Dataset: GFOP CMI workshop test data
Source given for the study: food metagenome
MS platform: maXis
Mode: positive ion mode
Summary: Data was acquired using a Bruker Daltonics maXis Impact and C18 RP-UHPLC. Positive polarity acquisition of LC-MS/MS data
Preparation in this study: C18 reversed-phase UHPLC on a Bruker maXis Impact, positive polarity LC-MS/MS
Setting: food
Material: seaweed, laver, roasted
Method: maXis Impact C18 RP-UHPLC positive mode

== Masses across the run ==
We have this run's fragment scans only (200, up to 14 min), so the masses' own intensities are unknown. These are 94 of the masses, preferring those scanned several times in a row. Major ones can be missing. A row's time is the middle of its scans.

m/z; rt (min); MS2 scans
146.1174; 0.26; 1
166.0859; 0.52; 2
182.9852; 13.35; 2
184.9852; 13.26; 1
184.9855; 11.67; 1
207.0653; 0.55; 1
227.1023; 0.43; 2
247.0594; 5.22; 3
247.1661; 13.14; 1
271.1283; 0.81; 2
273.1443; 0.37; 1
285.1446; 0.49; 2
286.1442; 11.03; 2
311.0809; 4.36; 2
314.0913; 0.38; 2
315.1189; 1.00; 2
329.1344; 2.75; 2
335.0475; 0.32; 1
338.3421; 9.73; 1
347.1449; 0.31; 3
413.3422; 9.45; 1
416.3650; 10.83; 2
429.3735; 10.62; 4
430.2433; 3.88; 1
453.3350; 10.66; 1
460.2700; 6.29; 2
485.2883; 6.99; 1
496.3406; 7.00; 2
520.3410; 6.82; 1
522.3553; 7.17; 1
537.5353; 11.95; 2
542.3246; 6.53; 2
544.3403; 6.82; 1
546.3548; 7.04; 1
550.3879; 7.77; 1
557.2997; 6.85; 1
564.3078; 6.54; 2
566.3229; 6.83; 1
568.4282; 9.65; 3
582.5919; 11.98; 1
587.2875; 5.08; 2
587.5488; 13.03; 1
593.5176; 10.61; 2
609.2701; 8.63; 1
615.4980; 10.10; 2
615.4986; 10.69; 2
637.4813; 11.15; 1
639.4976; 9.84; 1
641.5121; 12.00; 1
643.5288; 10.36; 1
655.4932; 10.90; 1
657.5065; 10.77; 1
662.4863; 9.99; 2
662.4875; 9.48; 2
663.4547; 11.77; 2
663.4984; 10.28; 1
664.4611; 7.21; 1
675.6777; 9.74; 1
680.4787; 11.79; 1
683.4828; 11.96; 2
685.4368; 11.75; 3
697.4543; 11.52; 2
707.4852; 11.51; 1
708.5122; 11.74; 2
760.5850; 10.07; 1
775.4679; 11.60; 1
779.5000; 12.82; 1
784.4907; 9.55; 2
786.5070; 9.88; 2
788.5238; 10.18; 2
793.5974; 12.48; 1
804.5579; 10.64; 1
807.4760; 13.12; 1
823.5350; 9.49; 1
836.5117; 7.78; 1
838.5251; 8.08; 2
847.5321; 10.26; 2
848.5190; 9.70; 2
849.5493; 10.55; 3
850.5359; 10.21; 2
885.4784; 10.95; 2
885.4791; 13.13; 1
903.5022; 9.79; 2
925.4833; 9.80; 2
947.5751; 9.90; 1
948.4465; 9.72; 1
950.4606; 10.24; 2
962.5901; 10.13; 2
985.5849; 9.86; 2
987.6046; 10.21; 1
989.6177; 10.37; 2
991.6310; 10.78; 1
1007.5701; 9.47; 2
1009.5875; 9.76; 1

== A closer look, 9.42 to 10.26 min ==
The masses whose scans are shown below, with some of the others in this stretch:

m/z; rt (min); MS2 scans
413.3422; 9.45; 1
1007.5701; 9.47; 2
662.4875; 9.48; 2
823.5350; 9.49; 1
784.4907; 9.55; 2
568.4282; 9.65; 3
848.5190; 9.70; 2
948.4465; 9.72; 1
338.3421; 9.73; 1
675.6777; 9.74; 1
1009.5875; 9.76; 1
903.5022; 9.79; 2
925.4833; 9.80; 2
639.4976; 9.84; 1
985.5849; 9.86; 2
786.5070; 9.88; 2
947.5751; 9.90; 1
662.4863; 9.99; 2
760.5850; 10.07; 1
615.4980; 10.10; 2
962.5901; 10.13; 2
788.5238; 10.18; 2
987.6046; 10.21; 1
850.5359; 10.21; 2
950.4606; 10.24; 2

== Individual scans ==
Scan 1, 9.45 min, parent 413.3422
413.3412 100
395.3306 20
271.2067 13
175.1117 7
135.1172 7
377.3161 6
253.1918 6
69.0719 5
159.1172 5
The ion is C28H45O2+. Likely class: Steroids and steroid derivatives.
Annotated peaks: 135.1172: C10H15+; 159.1172: C12H15+; 175.1117: C12H15O+; 271.2067: C19H27O+ (loss of C9H18O); 395.3306: C28H43O+ (loss of H2O); 413.3412: precursor

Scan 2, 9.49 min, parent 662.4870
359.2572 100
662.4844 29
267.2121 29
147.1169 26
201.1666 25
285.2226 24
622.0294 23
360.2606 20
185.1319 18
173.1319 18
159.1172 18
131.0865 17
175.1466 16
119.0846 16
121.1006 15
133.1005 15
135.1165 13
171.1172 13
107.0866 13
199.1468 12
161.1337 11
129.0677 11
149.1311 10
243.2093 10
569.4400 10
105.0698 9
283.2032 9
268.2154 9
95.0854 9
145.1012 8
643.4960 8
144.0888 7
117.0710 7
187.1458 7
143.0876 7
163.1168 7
Low-mass fragments fit 173.1319 C13H17+, 171.1172 C13H15+, 159.1172 C12H15+, 147.1169 C11H15+, 145.1012 C11H13+, 135.1165 C10H15+, 133.1005 C10H13+, 121.1006 C9H13+, 105.0698 C8H9+, 95.0854 C7H11+. No formula scored well. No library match.

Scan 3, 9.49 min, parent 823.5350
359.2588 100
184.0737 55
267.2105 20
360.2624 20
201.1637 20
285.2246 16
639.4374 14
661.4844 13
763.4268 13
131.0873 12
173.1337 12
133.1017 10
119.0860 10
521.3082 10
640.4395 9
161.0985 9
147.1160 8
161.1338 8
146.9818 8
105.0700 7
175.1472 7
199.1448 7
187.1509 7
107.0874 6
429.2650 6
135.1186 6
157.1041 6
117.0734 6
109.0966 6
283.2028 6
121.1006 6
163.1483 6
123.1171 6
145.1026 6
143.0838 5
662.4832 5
Mass differences fit C6H10O5 to 661.4844. Low-mass fragments fit 163.1483 C12H19+, 133.1017 C10H13+, 123.1171 C9H15+, 121.1006 C9H13+, 119.0860 C9H11+, 105.0700 C8H9+. No formula scored well. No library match.

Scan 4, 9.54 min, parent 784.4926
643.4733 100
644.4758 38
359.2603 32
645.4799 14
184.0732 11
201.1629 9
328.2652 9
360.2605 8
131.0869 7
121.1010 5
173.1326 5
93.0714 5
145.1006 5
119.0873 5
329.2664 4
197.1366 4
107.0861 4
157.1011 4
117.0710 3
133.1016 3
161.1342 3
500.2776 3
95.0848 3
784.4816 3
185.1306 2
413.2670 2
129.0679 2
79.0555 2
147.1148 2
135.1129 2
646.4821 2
The ion is C45H71NO8P+. Likely class: Glycerophospholipids.
Annotated peaks: 121.1010: C9H13+; 145.1006: C11H13+; 173.1326: C13H17+; 184.0732: C5H15NO4P+; 201.1629: C15H21+; 359.2603: C26H33N+•; 643.4733: C43H63O4+ (loss of C2H8NO4P)

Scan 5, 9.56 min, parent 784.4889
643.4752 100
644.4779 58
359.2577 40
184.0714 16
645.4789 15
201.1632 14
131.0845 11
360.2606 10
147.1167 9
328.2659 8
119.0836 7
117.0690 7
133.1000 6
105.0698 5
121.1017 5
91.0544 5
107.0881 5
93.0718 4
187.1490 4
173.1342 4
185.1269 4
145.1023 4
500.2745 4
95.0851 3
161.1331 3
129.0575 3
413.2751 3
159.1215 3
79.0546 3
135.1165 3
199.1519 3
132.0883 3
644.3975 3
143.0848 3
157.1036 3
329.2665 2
The ion is C45H71NO8P+. Likely class: Glycerophospholipids.
Annotated peaks: 91.0544: C7H7+; 105.0698: C8H9+; 117.0690: C9H9+; 121.1017: C9H13+; 147.1167: C11H15+; 187.1490: C14H19+; 201.1632: C15H21+; 359.2577: C23H35O3+; 643.4752: C39H66NO4P+•

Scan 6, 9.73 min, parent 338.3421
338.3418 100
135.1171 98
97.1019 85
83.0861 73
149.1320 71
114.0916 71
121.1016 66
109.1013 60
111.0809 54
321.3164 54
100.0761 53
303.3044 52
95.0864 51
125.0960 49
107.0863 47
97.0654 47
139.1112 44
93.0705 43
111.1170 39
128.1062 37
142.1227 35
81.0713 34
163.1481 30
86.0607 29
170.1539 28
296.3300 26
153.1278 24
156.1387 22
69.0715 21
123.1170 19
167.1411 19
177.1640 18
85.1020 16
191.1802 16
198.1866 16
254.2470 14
The ion is C22H44NO+. Likely class: Fatty Acyls.
Annotated peaks: 83.0861: C6H11+; 85.1020: C6H13+; 86.0607: C4H8NO+; 93.0705: C7H9+; 95.0864: C7H11+; 97.0654: C6H9O+; 97.1019: C7H13+; 100.0761: C5H10NO+; 107.0863: C8H11+; 109.1013: C8H13+; 111.0809: C7H11O+; 111.1170: C8H15+; 114.0916: C6H12NO+; 121.1016: C9H13+; 123.1170: C9H15+; 125.0960: C8H13O+; 128.1062: C7H14NO+; 135.1171: C10H15+; 139.1112: C9H15O+ (loss of C13H29N); 142.1227: C8H16NO+ (loss of C14H28); 149.1320: C11H17+; 153.1278: C10H17O+ (loss of C12H27N); 156.1387: C9H18NO+ (loss of C13H26); 163.1481: C12H19+; 170.1539: C10H20NO+ (loss of C12H24); 177.1640: C13H21+; 254.2470: C16H32NO+ (loss of C6H12); 296.3300: C20H42N+ (loss of C2H2O); 303.3044: C22H39+ (loss of H2O + NH3); 321.3164: C22H41O+ (loss of NH3); 338.3418: precursor

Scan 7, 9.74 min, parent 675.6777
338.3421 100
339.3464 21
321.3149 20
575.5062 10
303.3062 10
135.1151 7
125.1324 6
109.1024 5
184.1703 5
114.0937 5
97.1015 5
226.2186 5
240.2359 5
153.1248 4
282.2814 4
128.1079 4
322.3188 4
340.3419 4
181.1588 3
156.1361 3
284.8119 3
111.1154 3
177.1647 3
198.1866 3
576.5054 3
Tentatively the lipid FA 22:1 amide (C22H43NO, [2M+H]+). Another ion of the same compound would help confirm this.
Annotated peaks: 97.1015: C7H13+; 125.1324: C9H17+; 128.1079: C7H14NO+; 184.1703: C11H22NO+; 321.3149: C22H41O+; 338.3421: C22H44NO+

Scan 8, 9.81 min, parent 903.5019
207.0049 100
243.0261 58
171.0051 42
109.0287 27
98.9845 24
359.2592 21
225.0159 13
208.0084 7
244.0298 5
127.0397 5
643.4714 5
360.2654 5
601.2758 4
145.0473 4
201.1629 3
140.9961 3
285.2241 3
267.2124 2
Low-mass fragments fit 127.0397 C6H7O3+, 109.0287 C6H5O2+. No formula scored well. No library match.

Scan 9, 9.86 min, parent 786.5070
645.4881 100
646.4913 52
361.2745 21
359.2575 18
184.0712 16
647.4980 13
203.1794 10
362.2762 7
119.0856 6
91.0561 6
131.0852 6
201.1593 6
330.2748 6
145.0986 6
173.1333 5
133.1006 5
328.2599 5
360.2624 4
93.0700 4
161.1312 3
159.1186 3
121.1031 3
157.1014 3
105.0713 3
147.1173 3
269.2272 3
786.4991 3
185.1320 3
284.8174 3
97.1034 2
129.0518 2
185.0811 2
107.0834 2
The ion is C45H73NO8P+. Likely class: Glycerophospholipids.
Annotated peaks: 119.0856: C9H11+; 131.0852: C10H11+; 133.1006: C10H13+; 173.1333: C13H17+; 203.1794: C15H23+; 359.2575: C23H35O3+; 361.2745: C23H37O3+; 645.4881: C43H65O4+ (loss of C2H8NO4P); 786.4991: precursor

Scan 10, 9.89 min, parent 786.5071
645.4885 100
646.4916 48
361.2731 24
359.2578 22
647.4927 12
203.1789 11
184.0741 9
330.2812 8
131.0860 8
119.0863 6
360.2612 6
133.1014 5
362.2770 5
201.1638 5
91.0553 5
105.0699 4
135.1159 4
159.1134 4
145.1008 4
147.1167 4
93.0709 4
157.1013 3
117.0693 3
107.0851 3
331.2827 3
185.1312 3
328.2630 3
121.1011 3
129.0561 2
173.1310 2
The ion is C45H73NO8P+. Likely class: Glycerophospholipids.
Annotated peaks: 105.0699: C8H9+; 119.0863: C9H11+; 131.0860: C10H11+; 133.1014: C10H13+; 184.0741: C5H15NO4P+; 201.1638: C15H21+; 203.1789: C15H23+; 359.2578: C23H35O3+; 361.2731: C23H37O3+; 645.4885: C43H65O4+ (loss of C2H8NO4P)

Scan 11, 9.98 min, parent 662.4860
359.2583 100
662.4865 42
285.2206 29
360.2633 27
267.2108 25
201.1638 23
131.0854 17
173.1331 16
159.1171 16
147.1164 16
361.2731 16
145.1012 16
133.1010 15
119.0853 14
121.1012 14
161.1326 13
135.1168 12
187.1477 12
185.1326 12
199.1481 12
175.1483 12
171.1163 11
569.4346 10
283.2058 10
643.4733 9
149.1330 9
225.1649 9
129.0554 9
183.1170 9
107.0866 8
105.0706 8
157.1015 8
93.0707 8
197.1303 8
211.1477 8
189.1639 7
Low-mass fragments fit 173.1331 C13H17+, 171.1163 C13H15+, 161.1326 C12H17+, 159.1171 C12H15+, 157.1015 C12H13+, 149.1330 C11H17+, 147.1164 C11H15+, 145.1012 C11H13+, 135.1168 C10H15+, 133.1010 C10H13+, 131.0854 C10H11+, 121.1012 C9H13+, 119.0853 C9H11+. Ranked ion formulas (unconfirmed): C35H68NO10+, score 0.19. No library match.

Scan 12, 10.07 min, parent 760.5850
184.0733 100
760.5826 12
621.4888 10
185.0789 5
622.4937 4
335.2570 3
[M+H]+ of PC 34:1, C42H82NO8P (rule-based lipid annotation).
Annotated peaks: 184.0733: C5H15NO4P+; 760.5826: precursor

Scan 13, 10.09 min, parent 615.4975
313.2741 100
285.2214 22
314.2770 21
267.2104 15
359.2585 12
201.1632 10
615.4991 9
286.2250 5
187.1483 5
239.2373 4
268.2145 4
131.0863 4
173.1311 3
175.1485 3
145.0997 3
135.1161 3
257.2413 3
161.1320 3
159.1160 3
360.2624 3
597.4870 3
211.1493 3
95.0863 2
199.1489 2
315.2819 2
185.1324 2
C39H67O5+; most likely C39H66O5 as [M+H]+. No structure assigned. Likely class: Glycerolipids.
Annotated peaks: 187.1483: C14H19+; 201.1632: C15H21+; 239.2373: C16H31O+; 267.2104: C20H27+; 285.2214: C20H29O+; 313.2741: C19H37O3+; 359.2585: C23H35O3+; 615.4991: precursor

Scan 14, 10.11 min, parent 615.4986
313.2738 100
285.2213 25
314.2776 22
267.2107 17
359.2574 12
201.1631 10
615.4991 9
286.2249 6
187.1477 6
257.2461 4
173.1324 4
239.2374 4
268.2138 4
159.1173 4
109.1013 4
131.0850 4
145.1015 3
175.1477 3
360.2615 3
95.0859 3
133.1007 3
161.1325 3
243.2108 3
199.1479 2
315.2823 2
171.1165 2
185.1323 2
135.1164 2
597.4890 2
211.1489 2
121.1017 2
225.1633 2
C39H67O5+; most likely C39H66O5 as [M+H]+. No structure assigned. Likely class: Glycerolipids.
Annotated peaks: 173.1324: C13H17+; 187.1477: C14H19+; 201.1631: C15H21+; 267.2107: C20H27+; 285.2213: C20H29O+; 313.2738: C19H37O3+; 359.2574: C23H35O3+; 615.4991: precursor

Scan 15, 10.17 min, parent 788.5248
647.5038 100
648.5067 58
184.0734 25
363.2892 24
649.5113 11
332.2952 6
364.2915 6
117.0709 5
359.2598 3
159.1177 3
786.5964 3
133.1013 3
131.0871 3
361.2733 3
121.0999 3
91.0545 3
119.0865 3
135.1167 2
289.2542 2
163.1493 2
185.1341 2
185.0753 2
The ion is C45H75NO8P+. Likely class: Glycerophospholipids.
Annotated peaks: 184.0734: C5H15NO4P+; 332.2952: C22H38NO+; 363.2892: C23H39O3+; 647.5038: C43H67O4+ (loss of C2H8NO4P)

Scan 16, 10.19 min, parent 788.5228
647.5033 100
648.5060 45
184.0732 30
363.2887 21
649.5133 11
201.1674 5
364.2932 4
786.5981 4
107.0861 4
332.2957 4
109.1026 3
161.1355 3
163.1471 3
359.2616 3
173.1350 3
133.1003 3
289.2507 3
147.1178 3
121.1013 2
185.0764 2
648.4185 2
The ion is C45H75NO8P+. Likely class: Glycerophospholipids.
Annotated peaks: 107.0861: C8H11+; 184.0732: C5H15NO4P+; 363.2887: C23H39O3+; 647.5033: C43H67O4+ (loss of C2H8NO4P)

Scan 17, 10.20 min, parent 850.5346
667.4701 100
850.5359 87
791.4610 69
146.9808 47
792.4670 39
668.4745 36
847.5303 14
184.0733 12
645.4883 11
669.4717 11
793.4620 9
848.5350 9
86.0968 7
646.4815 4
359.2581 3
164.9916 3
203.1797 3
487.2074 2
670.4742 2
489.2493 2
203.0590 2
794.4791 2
C48H78NNaO8P+; most likely C48H78NO8P as [M+Na]+. No structure assigned. Likely class: Glycerophospholipids.
Annotated peaks: 86.0968: C5H12N+; 791.4610: C45H69NaO8P+ (loss of C3H9N); 792.4670: C45H70NaO8P+•; 850.5359: precursor

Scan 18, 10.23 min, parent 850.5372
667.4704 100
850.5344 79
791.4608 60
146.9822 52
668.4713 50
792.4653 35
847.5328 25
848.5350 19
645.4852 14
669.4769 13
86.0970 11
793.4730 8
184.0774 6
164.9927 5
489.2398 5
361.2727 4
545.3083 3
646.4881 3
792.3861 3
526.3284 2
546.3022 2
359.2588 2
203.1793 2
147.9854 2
C48H78NNaO8P+; most likely C48H78NO8P as [M+Na]+. No structure assigned. Likely class: Glycerophospholipids.
Annotated peaks: 86.0970: C5H12N+; 146.9822: C2H5NaO4P+; 164.9927: C2H7NaO5P+; 791.4608: C45H69NaO8P+ (loss of C3H9N); 850.5344: precursor

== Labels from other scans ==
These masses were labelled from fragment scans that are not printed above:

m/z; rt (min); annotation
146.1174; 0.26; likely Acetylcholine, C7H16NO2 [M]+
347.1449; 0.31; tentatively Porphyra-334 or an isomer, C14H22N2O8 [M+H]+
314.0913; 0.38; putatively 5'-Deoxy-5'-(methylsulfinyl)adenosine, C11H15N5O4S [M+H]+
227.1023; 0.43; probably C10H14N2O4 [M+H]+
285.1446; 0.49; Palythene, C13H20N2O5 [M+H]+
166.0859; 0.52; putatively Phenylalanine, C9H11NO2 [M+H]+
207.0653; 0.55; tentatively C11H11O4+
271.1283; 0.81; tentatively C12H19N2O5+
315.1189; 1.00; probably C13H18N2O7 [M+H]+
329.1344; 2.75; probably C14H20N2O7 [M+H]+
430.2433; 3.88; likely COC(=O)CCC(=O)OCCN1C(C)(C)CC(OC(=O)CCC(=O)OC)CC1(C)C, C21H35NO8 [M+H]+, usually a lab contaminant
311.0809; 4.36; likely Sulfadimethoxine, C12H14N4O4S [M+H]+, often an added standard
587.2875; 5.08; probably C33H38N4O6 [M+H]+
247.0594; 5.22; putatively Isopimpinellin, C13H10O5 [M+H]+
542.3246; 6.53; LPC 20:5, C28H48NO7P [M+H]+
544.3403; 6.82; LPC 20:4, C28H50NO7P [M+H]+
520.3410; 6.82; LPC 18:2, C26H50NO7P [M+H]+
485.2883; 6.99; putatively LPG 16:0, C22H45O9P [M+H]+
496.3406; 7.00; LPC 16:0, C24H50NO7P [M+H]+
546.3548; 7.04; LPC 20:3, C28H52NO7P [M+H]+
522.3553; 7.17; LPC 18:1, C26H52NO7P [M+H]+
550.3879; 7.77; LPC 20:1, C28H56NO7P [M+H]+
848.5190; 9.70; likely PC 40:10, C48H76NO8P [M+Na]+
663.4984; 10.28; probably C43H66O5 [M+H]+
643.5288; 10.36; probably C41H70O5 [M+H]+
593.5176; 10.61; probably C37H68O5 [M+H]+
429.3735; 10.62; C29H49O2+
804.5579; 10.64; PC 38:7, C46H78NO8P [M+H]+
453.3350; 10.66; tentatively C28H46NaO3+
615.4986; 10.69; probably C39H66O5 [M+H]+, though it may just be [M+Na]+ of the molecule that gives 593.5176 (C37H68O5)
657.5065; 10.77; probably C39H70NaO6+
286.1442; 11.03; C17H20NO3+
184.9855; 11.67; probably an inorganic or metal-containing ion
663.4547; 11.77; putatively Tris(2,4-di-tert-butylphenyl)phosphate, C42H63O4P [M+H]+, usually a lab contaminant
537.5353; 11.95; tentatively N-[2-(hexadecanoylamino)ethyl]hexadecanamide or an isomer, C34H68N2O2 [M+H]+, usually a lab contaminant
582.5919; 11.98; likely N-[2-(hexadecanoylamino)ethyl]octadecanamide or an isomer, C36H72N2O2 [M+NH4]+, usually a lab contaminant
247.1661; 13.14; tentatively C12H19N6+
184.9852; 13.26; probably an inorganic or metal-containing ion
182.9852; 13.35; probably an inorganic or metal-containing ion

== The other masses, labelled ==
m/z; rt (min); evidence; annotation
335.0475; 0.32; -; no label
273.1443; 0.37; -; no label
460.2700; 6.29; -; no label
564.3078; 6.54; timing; probably [M+Na]+ of the molecule that gives 542.3246 (LPC 20:5)
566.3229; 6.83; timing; probably [M+Na]+ of the molecule that gives 544.3403 (LPC 20:4)
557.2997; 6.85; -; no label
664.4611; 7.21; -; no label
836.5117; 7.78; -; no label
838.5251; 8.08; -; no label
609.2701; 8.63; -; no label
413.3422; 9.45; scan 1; C28H45O2+
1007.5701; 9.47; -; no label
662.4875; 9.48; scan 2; no label
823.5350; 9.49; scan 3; no label
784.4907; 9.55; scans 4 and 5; C45H71NO8P+
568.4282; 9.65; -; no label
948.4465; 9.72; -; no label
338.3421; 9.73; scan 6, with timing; probably [M+H]+ of the molecule that gives 675.6777 (tentatively FA 22:1 amide), usually a lab contaminant
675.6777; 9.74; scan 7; tentatively FA 22:1 amide, C22H43NO [2M+H]+, usually a lab contaminant
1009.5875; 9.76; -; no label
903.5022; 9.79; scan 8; no label
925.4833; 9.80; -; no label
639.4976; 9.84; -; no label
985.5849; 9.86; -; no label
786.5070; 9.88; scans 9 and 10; C45H73NO8P+
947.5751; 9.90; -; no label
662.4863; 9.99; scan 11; no label
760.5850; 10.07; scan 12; PC 34:1, C42H82NO8P [M+H]+
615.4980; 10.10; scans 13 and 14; probably C39H66O5 [M+H]+
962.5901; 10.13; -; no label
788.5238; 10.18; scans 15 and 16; C45H75NO8P+
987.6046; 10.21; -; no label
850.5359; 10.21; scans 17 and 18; probably C48H78NO8P [M+Na]+
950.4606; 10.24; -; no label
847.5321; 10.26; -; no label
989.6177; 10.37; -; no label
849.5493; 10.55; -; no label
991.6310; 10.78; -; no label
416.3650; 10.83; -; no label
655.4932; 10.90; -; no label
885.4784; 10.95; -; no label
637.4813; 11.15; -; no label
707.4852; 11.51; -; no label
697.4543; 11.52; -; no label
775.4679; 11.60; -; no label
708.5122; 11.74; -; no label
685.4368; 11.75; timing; probably [M+Na]+ of the molecule that gives 663.4547 (putatively Tris(2,4-di-tert-butylphenyl)phosphate), usually a lab contaminant
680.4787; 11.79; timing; probably [M+NH4]+ of the molecule that gives 663.4547 (putatively Tris(2,4-di-tert-butylphenyl)phosphate), usually a lab contaminant
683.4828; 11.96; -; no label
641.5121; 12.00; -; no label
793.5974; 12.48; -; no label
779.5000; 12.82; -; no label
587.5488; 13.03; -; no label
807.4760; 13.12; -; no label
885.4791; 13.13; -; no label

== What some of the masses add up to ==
- At 6.53 min, 2 masses probably come from one molecule, LPC 20:5 (C28H48NO7P): 542.3246 [M+H]+ and 564.3078 [M+Na]+.
- At 6.82 min, 2 masses probably come from one molecule, LPC 20:4 (C28H50NO7P): 544.3403 [M+H]+ and 566.3229 [M+Na]+.
- At 9.74 min, 2 masses probably come from one molecule, tentatively FA 22:1 amide (C22H43NO), usually a lab contaminant: 675.6777 [2M+H]+ and 338.3421 [M+H]+.
- At 11.77 min, 3 masses probably come from one molecule, putatively Tris(2,4-di-tert-butylphenyl)phosphate (C42H63O4P), usually a lab contaminant: 663.4547 [M+H]+, 685.4368 [M+Na]+ and 680.4787 [M+NH4]+.